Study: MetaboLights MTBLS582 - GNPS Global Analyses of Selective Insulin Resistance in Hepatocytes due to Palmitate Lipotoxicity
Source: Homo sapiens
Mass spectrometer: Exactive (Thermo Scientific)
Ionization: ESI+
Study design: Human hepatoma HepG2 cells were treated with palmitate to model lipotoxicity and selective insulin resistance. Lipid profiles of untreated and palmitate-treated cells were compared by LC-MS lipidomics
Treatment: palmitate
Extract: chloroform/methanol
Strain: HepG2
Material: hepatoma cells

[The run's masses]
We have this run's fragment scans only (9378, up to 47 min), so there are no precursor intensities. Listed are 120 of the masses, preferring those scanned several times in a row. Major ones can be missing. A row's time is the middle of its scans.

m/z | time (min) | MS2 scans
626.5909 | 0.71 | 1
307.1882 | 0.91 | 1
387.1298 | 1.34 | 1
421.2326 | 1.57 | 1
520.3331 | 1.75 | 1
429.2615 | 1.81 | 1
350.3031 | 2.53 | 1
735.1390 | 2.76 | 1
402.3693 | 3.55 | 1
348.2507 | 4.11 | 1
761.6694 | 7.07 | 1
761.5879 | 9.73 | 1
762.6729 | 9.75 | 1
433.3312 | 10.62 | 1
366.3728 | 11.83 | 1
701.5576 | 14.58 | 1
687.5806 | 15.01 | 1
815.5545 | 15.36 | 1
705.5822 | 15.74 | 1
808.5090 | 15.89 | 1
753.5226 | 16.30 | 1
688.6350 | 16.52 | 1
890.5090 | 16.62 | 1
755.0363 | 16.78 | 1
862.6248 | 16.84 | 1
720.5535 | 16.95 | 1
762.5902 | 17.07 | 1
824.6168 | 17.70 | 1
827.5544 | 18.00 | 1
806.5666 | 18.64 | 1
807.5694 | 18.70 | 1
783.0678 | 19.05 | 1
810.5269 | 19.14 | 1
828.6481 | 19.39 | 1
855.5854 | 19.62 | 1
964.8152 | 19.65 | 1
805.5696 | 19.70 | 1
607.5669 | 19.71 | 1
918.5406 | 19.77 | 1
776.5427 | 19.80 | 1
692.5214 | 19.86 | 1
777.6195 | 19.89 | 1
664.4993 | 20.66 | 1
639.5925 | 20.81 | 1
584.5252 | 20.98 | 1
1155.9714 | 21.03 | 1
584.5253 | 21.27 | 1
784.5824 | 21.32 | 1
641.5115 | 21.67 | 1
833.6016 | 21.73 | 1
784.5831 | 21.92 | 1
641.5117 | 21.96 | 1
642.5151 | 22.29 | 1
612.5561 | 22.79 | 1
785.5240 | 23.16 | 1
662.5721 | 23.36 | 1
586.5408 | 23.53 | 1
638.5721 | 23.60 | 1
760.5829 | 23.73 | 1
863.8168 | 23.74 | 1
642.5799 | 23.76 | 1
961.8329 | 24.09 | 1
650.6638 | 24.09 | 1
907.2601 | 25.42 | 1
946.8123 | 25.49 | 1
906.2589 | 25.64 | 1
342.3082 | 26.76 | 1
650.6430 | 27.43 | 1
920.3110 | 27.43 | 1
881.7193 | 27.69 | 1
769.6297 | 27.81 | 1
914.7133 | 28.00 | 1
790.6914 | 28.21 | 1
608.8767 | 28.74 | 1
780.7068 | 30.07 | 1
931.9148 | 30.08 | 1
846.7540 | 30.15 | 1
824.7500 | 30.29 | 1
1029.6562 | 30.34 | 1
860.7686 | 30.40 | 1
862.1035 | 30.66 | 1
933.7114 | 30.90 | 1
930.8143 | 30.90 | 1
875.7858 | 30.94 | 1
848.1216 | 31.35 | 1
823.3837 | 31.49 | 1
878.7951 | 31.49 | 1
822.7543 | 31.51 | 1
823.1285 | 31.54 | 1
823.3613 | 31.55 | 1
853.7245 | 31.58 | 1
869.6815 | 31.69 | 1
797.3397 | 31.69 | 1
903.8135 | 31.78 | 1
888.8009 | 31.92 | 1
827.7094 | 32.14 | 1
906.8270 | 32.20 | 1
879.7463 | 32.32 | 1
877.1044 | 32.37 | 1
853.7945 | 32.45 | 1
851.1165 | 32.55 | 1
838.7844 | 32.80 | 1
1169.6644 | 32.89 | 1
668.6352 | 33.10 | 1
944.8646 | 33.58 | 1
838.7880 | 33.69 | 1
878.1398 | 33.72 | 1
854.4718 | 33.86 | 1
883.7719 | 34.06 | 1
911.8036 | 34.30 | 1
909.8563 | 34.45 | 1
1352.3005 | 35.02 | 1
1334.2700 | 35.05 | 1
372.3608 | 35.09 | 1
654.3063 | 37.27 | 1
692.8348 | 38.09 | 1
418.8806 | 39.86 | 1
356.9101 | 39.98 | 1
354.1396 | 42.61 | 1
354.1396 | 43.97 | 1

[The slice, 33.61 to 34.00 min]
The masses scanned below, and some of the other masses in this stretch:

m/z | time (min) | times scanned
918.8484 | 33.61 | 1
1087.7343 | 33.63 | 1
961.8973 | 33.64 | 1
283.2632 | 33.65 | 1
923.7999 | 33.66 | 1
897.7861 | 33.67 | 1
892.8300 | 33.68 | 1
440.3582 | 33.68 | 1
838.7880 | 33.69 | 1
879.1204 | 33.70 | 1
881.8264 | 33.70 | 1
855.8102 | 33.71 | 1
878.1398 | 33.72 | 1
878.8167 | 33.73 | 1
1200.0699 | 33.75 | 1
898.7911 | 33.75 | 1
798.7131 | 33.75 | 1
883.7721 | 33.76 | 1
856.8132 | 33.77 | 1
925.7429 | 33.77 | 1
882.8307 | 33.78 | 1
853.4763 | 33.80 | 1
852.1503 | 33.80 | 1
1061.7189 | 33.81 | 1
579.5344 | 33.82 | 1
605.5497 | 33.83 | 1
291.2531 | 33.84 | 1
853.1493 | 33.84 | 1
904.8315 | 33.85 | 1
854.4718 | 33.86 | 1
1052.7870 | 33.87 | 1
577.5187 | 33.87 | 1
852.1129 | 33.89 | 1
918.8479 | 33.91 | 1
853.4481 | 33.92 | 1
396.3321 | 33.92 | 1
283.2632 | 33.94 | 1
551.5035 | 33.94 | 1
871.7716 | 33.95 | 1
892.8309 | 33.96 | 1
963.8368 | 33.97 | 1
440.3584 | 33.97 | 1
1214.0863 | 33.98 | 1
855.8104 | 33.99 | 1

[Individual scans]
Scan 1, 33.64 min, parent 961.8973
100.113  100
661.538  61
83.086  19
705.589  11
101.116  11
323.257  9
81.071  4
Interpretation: By mass alone: 100.113 C6H14N+, 83.086 C6H11+.

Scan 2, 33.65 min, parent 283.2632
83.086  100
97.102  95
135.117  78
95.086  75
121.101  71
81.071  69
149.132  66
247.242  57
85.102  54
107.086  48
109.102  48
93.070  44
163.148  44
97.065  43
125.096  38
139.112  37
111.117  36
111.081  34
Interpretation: The ion is C18H35O2+.

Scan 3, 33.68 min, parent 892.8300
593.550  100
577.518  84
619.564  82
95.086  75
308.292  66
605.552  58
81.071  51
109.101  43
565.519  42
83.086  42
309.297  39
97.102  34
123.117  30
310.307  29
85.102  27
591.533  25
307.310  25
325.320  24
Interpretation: [M+NH4]+ of TG 53:1, C56H106O6 (rule-based lipid annotation).

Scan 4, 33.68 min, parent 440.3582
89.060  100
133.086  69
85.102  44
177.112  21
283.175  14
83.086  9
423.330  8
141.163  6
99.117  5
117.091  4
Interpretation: C22H50NO7+; most likely C22H46O7 as [M+NH4]+. No structure assigned. Likely class: Organooxygen compounds.
Structure candidates for C22H46O7 [M+NH4]+, most likely first:
CCCCCCCCCCOCCOCCOCCOCCOCCOCCO, p=0.45
CC(C)CCCCCCCOCCOCCOCCOCCOCCOCCO, p=0.06
not listed, p=0.49

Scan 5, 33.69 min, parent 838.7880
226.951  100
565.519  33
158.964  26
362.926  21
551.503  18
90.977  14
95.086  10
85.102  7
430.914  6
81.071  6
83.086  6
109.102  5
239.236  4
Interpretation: [M+NH4]+ of TG 49:0, C52H100O6 (rule-based lipid annotation).

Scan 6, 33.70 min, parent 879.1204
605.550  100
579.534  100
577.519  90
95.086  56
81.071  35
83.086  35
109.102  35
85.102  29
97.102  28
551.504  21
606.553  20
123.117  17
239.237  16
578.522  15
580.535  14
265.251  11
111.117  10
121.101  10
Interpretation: By mass alone: 109.102 C8H13+, 95.086 C7H11+, 85.102 C6H13+, 83.086 C6H11+, 81.071 C6H9+.

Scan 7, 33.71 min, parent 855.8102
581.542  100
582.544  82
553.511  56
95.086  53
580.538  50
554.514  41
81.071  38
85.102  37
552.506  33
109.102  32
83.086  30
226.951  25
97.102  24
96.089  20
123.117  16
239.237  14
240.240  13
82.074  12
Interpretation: Ion formula probably C52H107N2O6+. This ion alone may not settle the call.

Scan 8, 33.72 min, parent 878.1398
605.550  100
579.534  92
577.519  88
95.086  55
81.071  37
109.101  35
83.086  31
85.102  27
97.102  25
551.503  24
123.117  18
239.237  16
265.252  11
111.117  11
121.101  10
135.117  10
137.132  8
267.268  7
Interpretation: By mass alone: 109.101 C8H13+, 95.086 C7H11+, 85.102 C6H13+, 83.086 C6H11+, 81.071 C6H9+.

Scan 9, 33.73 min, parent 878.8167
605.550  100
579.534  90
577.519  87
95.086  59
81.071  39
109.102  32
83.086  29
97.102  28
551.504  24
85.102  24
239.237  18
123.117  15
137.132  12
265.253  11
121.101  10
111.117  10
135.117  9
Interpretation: Level 3: TG 52:1 | C55H104O6 | [M+NH4]+.

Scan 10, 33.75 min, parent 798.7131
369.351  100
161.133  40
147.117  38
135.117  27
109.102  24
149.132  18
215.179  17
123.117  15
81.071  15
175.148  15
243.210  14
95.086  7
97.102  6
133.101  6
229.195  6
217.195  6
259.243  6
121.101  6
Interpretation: Ion formula probably C55H92NO2+. Likely class: Steroids and steroid derivatives.

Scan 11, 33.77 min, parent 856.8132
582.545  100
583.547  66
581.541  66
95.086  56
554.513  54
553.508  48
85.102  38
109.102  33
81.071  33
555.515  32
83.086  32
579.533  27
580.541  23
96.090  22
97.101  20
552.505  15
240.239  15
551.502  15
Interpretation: By mass alone: 109.102 C8H13+, 95.086 C7H11+, 85.102 C6H13+, 83.086 C6H11+, 81.071 C6H9+.

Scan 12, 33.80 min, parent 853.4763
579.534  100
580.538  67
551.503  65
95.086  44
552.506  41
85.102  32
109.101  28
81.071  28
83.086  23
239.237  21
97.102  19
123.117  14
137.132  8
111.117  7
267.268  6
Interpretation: By mass alone: 109.101 C8H13+, 95.086 C7H11+, 85.102 C6H13+, 83.086 C6H11+, 81.071 C6H9+.

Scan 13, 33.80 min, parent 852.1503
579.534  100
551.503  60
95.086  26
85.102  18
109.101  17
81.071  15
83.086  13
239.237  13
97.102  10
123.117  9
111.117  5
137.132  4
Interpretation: By mass alone: 109.101 C8H13+, 95.086 C7H11+, 85.102 C6H13+, 83.086 C6H11+, 81.071 C6H9+.

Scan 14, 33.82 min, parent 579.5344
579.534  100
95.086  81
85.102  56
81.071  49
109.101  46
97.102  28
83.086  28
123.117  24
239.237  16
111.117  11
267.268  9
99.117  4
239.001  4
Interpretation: The ion is C37H71O4+. Likely class: Glycerolipids.

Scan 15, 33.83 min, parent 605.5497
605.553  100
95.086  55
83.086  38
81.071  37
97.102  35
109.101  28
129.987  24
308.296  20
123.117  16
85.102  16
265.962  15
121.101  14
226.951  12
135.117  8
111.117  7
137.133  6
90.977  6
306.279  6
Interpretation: Ion formula probably C39H73O4+.

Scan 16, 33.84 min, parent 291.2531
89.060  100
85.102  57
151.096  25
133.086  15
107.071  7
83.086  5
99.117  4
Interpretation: C16H35O4+; most likely C16H34O4 as [M+H]+. No structure assigned. Likely class: Organooxygen compounds.

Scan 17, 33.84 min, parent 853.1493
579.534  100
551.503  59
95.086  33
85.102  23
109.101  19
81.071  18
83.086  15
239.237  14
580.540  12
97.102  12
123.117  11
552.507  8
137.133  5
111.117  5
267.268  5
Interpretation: By mass alone: 109.101 C8H13+, 95.086 C7H11+, 85.102 C6H13+, 83.086 C6H11+, 81.071 C6H9+.

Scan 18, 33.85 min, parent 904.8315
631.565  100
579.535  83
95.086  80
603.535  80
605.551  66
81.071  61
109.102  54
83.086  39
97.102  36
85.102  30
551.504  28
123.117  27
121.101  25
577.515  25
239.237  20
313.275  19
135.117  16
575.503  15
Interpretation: Lipid: TG 54:2 (C57H106O6, [M+NH4]+).

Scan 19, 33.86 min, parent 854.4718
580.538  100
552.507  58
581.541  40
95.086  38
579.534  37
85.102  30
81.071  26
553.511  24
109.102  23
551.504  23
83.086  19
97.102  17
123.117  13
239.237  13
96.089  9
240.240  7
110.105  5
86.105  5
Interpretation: By mass alone: 109.102 C8H13+, 95.086 C7H11+, 85.102 C6H13+, 83.086 C6H11+, 81.071 C6H9+.

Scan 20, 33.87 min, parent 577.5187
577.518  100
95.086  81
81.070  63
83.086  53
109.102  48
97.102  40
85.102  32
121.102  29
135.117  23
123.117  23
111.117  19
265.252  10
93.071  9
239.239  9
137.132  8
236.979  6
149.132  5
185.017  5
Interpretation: The ion is C37H69O4+. Likely class: Glycerolipids.

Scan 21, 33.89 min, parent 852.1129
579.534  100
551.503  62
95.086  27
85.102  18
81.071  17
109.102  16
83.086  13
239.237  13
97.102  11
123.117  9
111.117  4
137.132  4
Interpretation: By mass alone: 109.102 C8H13+, 95.086 C7H11+, 85.102 C6H13+, 83.086 C6H11+, 81.071 C6H9+.

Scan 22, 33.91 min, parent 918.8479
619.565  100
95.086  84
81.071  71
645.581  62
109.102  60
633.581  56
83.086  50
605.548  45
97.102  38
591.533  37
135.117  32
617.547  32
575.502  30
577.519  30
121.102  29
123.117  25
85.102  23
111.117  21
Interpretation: [M+NH4]+ of TG 55:2, C58H108O6 (rule-based lipid annotation).

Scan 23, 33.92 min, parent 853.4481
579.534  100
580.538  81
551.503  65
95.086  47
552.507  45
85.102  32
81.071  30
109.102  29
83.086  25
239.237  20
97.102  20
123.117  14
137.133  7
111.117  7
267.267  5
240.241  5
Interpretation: By mass alone: 109.102 C8H13+, 95.086 C7H11+, 85.102 C6H13+, 83.086 C6H11+, 81.071 C6H9+.

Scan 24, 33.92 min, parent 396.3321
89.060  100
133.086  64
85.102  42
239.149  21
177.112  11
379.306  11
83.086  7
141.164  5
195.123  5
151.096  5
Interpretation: C20H46NO6+; most likely C20H42O6 as [M+NH4]+. No structure assigned. Likely class: Organooxygen compounds.
Structure candidates for C20H42O6 [M+NH4]+, most likely first:
2-[2-[2-[2-(2-decoxyethoxy)ethoxy]ethoxy]ethoxy]ethanol, CCCCCCCCCCOCCOCCOCCOCCOCCO, p=0.52
CCCCC(C)CCCCOCCOCCOCCOCCOCCO, p=0.06
CCCCCCC(C)CCOCCOCCOCCOCCOCCO, p=0.05
CC(C)CCCCCCCOCCOCCOCCOCCOCCO, p=0.04
CCCCCC(C)CCCOCCOCCOCCOCCOCCO, p=0.04
not listed, p=0.29

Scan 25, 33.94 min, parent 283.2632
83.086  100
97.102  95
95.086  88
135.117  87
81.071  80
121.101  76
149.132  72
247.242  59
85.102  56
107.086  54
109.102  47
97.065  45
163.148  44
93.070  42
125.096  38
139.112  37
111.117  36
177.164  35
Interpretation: The ion is C18H35O2+.

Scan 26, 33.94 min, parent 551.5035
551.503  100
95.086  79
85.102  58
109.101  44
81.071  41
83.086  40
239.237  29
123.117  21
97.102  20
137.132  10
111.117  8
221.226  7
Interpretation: The ion is C35H67O4+. Likely class: Glycerolipids.

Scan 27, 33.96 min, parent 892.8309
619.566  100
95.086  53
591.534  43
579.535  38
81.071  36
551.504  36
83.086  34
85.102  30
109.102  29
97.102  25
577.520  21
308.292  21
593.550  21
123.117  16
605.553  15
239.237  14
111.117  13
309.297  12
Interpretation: Lipid: TG 53:1 (C56H106O6, [M+NH4]+).

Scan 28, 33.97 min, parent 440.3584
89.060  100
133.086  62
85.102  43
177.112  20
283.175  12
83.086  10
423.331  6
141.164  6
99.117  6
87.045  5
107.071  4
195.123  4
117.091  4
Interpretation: C22H50NO7+; most likely C22H46O7 as [M+NH4]+. No structure assigned. Likely class: Organooxygen compounds.
Structure candidates for C22H46O7 [M+NH4]+, most likely first:
CCCCCCCCCCOCCOCCOCCOCCOCCOCCO, p=0.45
CC(C)CCCCCCCOCCOCCOCCOCCOCCOCCO, p=0.06
not listed, p=0.49

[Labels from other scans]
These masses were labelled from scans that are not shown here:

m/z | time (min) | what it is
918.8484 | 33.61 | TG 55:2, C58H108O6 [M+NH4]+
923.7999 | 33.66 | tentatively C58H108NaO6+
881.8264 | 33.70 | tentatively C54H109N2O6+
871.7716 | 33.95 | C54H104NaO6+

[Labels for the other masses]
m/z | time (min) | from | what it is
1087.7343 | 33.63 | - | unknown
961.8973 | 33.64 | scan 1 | unknown
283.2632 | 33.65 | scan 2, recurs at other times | C18H35O2+ (perhaps background, or a peak's tail)
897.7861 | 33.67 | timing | probably [M+Na]+ of the molecule that gives 892.8300 (TG 53:1)
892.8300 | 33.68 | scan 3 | TG 53:1, C56H106O6 [M+NH4]+
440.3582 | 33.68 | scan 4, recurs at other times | probably C22H46O7 [M+NH4]+ (perhaps background, or a peak's tail)
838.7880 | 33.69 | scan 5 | TG 49:0, C52H100O6 [M+NH4]+
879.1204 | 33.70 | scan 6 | unknown
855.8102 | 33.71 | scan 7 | tentatively C52H107N2O6+
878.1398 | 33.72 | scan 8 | unknown
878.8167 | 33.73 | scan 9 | TG 52:1, C55H104O6 [M+NH4]+
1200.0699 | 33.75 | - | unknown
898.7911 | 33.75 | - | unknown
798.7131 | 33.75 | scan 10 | tentatively C55H92NO2+
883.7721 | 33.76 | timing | probably [M+Na]+ of the molecule that gives 878.8167 (TG 52:1)
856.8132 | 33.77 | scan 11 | unknown
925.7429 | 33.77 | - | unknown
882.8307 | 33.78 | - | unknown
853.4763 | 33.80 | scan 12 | unknown
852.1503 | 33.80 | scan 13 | unknown
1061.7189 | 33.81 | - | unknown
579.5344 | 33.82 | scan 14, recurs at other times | C37H71O4+ (perhaps background, or a peak's tail)
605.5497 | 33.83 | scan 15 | tentatively C39H73O4+
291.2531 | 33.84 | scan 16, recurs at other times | probably C16H34O4 [M+H]+ (perhaps background, or a peak's tail)
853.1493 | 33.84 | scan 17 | unknown
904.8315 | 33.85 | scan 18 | TG 54:2, C57H106O6 [M+NH4]+
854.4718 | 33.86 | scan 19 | unknown
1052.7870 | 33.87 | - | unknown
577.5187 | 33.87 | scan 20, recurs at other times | C37H69O4+ (perhaps background, or a peak's tail)
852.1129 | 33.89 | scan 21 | unknown
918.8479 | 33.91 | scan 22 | TG 55:2, C58H108O6 [M+NH4]+
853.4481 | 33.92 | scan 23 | unknown
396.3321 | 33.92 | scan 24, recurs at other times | probably C20H42O6 [M+NH4]+ (perhaps background, or a peak's tail)
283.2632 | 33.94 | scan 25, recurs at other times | C18H35O2+ (perhaps background, or a peak's tail)
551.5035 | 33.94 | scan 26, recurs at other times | C35H67O4+ (perhaps background, or a peak's tail)
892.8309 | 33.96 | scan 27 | TG 53:1, C56H106O6 [M+NH4]+
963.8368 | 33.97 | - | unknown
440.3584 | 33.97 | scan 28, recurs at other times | probably C22H46O7 [M+NH4]+ (perhaps background, or a peak's tail)
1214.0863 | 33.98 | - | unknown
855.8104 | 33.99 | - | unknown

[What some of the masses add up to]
- At 33.68 min, 2 masses probably come from one molecule, TG 53:1 (C56H106O6): 892.8300 [M+NH4]+ and 897.7861 [M+Na]+.
- At 33.73 min, 2 masses probably come from one molecule, TG 52:1 (C55H104O6): 878.8167 [M+NH4]+ and 883.7721 [M+Na]+.